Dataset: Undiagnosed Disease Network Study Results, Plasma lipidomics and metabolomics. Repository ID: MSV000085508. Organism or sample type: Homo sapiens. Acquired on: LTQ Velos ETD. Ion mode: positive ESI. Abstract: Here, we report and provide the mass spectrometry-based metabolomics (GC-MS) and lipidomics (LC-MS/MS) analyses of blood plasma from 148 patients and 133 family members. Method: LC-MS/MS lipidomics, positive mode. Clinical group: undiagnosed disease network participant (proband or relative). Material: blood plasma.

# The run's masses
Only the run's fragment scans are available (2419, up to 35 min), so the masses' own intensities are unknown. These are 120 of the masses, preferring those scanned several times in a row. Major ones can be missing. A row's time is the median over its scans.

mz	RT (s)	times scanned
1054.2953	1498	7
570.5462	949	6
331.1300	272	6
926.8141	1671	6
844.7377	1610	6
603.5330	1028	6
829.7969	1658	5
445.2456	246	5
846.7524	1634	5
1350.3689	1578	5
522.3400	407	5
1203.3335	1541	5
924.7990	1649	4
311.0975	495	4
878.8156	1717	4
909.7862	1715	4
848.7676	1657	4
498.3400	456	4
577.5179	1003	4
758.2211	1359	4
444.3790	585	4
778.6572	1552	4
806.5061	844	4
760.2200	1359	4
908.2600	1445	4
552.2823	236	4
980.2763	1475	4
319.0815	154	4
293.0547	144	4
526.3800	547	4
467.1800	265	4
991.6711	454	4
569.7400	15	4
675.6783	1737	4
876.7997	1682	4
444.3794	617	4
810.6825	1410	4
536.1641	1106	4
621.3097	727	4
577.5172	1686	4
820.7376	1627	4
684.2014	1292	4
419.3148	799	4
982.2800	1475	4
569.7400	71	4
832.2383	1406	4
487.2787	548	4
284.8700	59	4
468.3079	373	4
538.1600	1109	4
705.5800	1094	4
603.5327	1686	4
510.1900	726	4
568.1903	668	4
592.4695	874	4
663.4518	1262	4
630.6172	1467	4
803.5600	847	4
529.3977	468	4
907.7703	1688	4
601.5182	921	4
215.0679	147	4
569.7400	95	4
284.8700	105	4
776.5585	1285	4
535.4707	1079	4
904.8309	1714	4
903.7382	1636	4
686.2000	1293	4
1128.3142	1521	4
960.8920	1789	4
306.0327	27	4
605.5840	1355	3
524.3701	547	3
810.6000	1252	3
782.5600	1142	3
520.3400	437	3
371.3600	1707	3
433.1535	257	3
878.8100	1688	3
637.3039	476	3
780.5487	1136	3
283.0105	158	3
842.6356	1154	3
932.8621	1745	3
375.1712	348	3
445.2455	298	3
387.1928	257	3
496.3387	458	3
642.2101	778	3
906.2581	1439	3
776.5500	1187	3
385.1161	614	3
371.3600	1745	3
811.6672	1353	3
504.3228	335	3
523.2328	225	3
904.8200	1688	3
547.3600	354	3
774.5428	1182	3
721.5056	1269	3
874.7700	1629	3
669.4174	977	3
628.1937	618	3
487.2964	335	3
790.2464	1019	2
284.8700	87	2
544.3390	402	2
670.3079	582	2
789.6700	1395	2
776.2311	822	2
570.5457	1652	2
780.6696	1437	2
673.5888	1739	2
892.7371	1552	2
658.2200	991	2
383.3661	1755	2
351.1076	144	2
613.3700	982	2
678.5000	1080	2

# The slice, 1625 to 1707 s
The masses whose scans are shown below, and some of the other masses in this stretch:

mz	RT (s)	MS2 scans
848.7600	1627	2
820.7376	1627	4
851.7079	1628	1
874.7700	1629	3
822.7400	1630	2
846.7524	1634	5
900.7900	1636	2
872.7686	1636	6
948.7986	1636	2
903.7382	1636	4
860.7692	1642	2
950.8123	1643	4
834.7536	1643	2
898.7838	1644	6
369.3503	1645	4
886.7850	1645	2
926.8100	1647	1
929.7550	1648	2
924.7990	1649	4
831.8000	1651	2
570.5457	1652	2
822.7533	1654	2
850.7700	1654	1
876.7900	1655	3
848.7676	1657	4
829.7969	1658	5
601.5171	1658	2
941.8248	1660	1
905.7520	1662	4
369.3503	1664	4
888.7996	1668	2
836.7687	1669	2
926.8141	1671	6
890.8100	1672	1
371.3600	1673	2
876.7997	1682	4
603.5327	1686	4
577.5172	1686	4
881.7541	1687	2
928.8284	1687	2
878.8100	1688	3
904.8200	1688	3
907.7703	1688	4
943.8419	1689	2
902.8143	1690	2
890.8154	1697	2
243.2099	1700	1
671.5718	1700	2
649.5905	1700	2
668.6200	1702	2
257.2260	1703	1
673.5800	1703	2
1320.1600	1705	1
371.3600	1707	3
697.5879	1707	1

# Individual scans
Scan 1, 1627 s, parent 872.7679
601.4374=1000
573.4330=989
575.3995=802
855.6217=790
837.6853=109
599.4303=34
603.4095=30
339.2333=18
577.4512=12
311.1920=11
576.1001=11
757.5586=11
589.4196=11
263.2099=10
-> Ion formula C55H102NO6+; adduct and structure open. A better scan would help confirm this. Some main peaks are unassigned, so the spectrum may be mixed.

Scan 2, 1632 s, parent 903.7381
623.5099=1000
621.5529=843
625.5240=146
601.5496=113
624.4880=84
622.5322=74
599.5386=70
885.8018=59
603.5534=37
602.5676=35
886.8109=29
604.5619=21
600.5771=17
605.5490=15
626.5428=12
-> Ion formula C57H100NaO6+; adduct and structure open. A better scan would help confirm this.

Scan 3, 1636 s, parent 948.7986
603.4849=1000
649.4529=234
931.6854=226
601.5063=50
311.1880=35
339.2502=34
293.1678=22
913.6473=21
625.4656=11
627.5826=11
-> Ion formula probably C61H106NO6+. A better scan would help confirm this. (p = 0.70).
Peaks:
- 603.4849 C37H65NO5+•

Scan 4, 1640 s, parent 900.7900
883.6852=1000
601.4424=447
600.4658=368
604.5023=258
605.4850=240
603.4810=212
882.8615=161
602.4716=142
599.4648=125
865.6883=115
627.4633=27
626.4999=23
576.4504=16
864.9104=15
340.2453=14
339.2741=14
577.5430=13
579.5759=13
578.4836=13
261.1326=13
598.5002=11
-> Ion formula probably C57H104NO6+. The selected precursor is its M+2 isotope peak.

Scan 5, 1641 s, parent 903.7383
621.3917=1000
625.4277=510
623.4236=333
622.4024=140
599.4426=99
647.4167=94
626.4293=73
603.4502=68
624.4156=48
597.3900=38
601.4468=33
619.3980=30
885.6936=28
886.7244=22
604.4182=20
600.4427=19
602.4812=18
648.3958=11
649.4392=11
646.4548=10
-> Ion formula C57H100NaO6+; adduct and structure open. A better scan would help confirm this. Some main peaks are unassigned, so the spectrum may be mixed.

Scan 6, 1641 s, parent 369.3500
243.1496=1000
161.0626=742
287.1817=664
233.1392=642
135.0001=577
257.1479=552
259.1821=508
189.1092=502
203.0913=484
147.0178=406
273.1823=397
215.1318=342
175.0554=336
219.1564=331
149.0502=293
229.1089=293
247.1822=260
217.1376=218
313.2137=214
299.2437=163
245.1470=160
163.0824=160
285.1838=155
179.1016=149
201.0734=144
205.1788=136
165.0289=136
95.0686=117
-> Ion formula C27H45+; adduct and structure open. A better scan would help confirm this. Some main peaks are unassigned, so the spectrum may be mixed.

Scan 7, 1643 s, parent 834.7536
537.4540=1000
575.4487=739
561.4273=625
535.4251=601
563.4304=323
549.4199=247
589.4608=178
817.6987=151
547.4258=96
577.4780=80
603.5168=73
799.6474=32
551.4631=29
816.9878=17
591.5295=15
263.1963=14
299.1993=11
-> Ion formula C52H100NO6+; adduct and structure open. A better scan would help confirm this. Some main peaks are unassigned, so the spectrum may be mixed.

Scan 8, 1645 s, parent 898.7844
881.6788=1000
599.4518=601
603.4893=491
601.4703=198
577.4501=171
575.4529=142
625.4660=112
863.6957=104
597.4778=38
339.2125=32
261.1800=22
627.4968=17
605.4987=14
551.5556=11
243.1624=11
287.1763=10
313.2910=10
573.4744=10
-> Ion formula probably C57H104NO6+.

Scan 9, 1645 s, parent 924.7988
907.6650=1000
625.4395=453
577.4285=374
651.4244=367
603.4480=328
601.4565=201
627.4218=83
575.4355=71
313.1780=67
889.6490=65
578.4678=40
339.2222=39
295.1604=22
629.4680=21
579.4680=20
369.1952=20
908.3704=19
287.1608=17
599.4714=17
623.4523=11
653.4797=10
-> Ion formula probably C59H106NO6+. A better scan would help confirm this. Some main peaks are unassigned, so the spectrum may be mixed.

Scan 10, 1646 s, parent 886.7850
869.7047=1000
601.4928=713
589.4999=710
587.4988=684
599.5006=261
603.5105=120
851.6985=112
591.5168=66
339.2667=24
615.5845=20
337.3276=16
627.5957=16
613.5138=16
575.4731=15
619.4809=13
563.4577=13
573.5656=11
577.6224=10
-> Ion formula probably C56H104NO6+. Some main peaks are unassigned, so the spectrum may be mixed.

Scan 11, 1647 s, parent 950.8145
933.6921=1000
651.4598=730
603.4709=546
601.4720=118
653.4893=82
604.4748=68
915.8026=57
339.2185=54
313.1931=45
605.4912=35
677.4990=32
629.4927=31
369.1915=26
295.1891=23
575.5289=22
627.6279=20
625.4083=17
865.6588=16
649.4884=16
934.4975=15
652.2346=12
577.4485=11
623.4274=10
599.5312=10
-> Ion formula probably C61H108NO6+. A better scan would help confirm this. Some main peaks are unassigned, so the spectrum may be mixed.

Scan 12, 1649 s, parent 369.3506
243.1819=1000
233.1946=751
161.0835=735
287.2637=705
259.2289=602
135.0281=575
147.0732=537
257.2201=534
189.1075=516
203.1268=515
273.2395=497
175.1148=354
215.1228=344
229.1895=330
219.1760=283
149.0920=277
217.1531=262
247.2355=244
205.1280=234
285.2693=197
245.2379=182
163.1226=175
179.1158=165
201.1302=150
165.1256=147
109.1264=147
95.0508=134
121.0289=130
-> Ion formula probably C27H45+. A better scan would help confirm this. Some main peaks are unassigned, so the spectrum may be mixed.

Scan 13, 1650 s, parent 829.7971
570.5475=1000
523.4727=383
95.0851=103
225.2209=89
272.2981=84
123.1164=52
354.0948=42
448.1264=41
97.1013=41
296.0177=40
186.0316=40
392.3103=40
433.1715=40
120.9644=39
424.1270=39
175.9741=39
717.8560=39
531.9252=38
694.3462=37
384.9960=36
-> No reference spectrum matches. No confident formula. Fragments with one fitting formula: 123.1164 C9H15+, 95.0851 C7H11+.

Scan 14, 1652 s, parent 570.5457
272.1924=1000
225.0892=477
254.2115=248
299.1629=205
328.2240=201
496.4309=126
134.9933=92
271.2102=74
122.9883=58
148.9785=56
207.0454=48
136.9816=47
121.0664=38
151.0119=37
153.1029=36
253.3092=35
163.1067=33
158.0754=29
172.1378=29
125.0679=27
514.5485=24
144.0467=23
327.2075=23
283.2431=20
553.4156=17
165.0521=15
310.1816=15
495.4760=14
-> Ion formula probably C35H72NO4+. A better scan would help confirm this.

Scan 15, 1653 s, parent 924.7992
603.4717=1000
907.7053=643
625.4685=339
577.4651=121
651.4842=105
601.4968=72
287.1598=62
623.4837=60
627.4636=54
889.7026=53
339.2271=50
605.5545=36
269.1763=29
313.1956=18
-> Ion formula C59H106NO6+; adduct and structure open. A better scan would help confirm this. Some main peaks are unassigned, so the spectrum may be mixed.

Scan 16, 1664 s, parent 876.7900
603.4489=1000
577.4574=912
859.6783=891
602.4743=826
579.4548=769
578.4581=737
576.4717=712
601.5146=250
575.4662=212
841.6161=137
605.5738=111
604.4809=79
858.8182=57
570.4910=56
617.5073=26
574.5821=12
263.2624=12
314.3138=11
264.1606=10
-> Ion formula probably C55H104NO6+. The selected precursor is its M+2 isotope peak.

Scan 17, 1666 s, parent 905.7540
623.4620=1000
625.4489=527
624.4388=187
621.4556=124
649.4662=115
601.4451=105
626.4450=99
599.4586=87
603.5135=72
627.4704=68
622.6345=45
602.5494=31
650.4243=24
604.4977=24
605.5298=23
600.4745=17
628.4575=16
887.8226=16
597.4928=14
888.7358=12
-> Ion formula C57H102NaO6+; adduct and structure open. This ion alone may not settle the call.

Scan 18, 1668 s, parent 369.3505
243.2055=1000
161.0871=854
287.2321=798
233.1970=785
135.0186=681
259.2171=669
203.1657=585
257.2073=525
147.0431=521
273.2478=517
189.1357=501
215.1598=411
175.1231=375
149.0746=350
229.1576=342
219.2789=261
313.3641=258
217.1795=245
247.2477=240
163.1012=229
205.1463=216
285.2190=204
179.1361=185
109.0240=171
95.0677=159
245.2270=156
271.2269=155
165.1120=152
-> Ion formula C27H45+; adduct and structure open. A better scan would help confirm this. Some main peaks are unassigned, so the spectrum may be mixed.

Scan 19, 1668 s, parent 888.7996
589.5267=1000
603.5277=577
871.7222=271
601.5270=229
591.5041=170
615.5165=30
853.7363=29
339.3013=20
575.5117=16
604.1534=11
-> Ion formula probably C56H106NO6+. (p = 0.70)

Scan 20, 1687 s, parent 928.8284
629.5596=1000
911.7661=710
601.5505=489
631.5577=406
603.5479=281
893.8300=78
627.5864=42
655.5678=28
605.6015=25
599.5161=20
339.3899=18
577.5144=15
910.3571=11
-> Ion formula C59H110NO6+; adduct and structure open. A better scan would help confirm this.

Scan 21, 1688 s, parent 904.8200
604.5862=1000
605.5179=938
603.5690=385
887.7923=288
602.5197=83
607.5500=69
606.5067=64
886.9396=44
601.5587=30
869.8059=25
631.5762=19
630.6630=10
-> Ion formula probably C57H108NO6+. The selected precursor is its M+2 isotope peak.

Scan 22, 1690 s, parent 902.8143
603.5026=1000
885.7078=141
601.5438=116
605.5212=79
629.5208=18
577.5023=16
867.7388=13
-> Ion formula C57H108NO6+; adduct and structure open. A better scan would help confirm this.

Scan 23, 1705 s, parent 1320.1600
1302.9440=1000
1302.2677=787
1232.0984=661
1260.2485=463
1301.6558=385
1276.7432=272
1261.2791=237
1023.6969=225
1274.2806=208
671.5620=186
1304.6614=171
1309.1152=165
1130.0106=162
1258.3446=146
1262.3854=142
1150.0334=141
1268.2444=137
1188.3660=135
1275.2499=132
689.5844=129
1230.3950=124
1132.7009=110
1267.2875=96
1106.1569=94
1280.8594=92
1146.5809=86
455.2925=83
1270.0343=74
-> Ion formula C90H152NaO4+; adduct and structure open. This ion alone may not settle the call.

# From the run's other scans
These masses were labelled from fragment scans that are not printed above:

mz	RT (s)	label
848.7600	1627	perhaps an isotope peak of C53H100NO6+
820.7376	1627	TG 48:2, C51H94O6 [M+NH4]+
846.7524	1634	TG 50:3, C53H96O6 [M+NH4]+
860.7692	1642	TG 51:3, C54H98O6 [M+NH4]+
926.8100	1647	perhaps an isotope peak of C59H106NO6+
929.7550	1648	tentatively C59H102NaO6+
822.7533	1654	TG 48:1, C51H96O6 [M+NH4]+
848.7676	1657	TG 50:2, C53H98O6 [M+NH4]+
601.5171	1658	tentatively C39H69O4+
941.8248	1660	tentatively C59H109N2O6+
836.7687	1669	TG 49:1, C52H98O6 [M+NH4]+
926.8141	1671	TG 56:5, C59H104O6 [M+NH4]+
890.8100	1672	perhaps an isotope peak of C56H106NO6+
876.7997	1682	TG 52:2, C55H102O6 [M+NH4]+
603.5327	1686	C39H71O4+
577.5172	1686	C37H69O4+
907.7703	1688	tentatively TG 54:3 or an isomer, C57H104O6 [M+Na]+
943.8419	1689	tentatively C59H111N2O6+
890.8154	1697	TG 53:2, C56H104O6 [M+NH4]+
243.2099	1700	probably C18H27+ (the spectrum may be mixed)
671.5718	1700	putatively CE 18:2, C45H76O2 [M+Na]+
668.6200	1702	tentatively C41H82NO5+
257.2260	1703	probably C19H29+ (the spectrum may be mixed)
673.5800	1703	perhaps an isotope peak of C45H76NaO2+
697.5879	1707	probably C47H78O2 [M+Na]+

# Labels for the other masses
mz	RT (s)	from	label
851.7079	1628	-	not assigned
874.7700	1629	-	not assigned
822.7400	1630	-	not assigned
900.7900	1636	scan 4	perhaps an isotope peak of C57H104NO6+
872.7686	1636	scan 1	probably C55H102NO6+ (the spectrum may be mixed)
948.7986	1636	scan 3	tentatively C61H106NO6+
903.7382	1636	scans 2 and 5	probably C57H100NaO6+
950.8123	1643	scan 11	tentatively C61H108NO6+ (the spectrum may be mixed)
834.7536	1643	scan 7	probably C52H100NO6+ (the spectrum may be mixed)
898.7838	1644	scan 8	tentatively C57H104NO6+
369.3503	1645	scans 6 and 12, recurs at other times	probably C27H45+ (the spectrum may be mixed) (perhaps background, or a peak's tail)
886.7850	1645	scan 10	tentatively C56H104NO6+ (the spectrum may be mixed)
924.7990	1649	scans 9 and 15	tentatively C59H106NO6+ (the spectrum may be mixed)
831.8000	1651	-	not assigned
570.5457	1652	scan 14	tentatively C35H72NO4+
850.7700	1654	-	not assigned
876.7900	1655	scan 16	perhaps an isotope peak of C55H104NO6+
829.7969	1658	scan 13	not assigned
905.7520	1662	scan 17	probably C57H102NaO6+
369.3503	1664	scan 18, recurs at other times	probably C27H45+ (the spectrum may be mixed) (perhaps background, or a peak's tail)
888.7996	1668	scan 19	tentatively C56H106NO6+
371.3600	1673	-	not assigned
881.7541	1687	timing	probably [M+Na]+ of the molecule that gives 876.7997 (TG 52:2)
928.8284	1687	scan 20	probably C59H110NO6+
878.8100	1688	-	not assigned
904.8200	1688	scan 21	perhaps an isotope peak of C57H108NO6+
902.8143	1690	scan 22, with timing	probably [M+NH4]+ of the molecule that gives 907.7703 (tentatively TG 54:3 or an isomer)
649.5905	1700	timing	probably [M+H]+ of the molecule that gives 671.5718 (putatively CE 18:2)
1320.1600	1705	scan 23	probably C90H152NaO4+
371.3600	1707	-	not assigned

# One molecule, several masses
- At 1682 s, 2 masses probably come from one molecule, TG 52:2 (C55H102O6): 876.7997 [M+NH4]+ and 881.7541 [M+Na]+.
- At 1688 s, 2 masses probably come from one molecule, tentatively TG 54:3 or an isomer (C57H104O6): 907.7703 [M+Na]+ and 902.8143 [M+NH4]+.
- At 1700 s, 2 masses probably come from one molecule, putatively CE 18:2 (C45H76O2): 671.5718 [M+Na]+ and 649.5905 [M+H]+.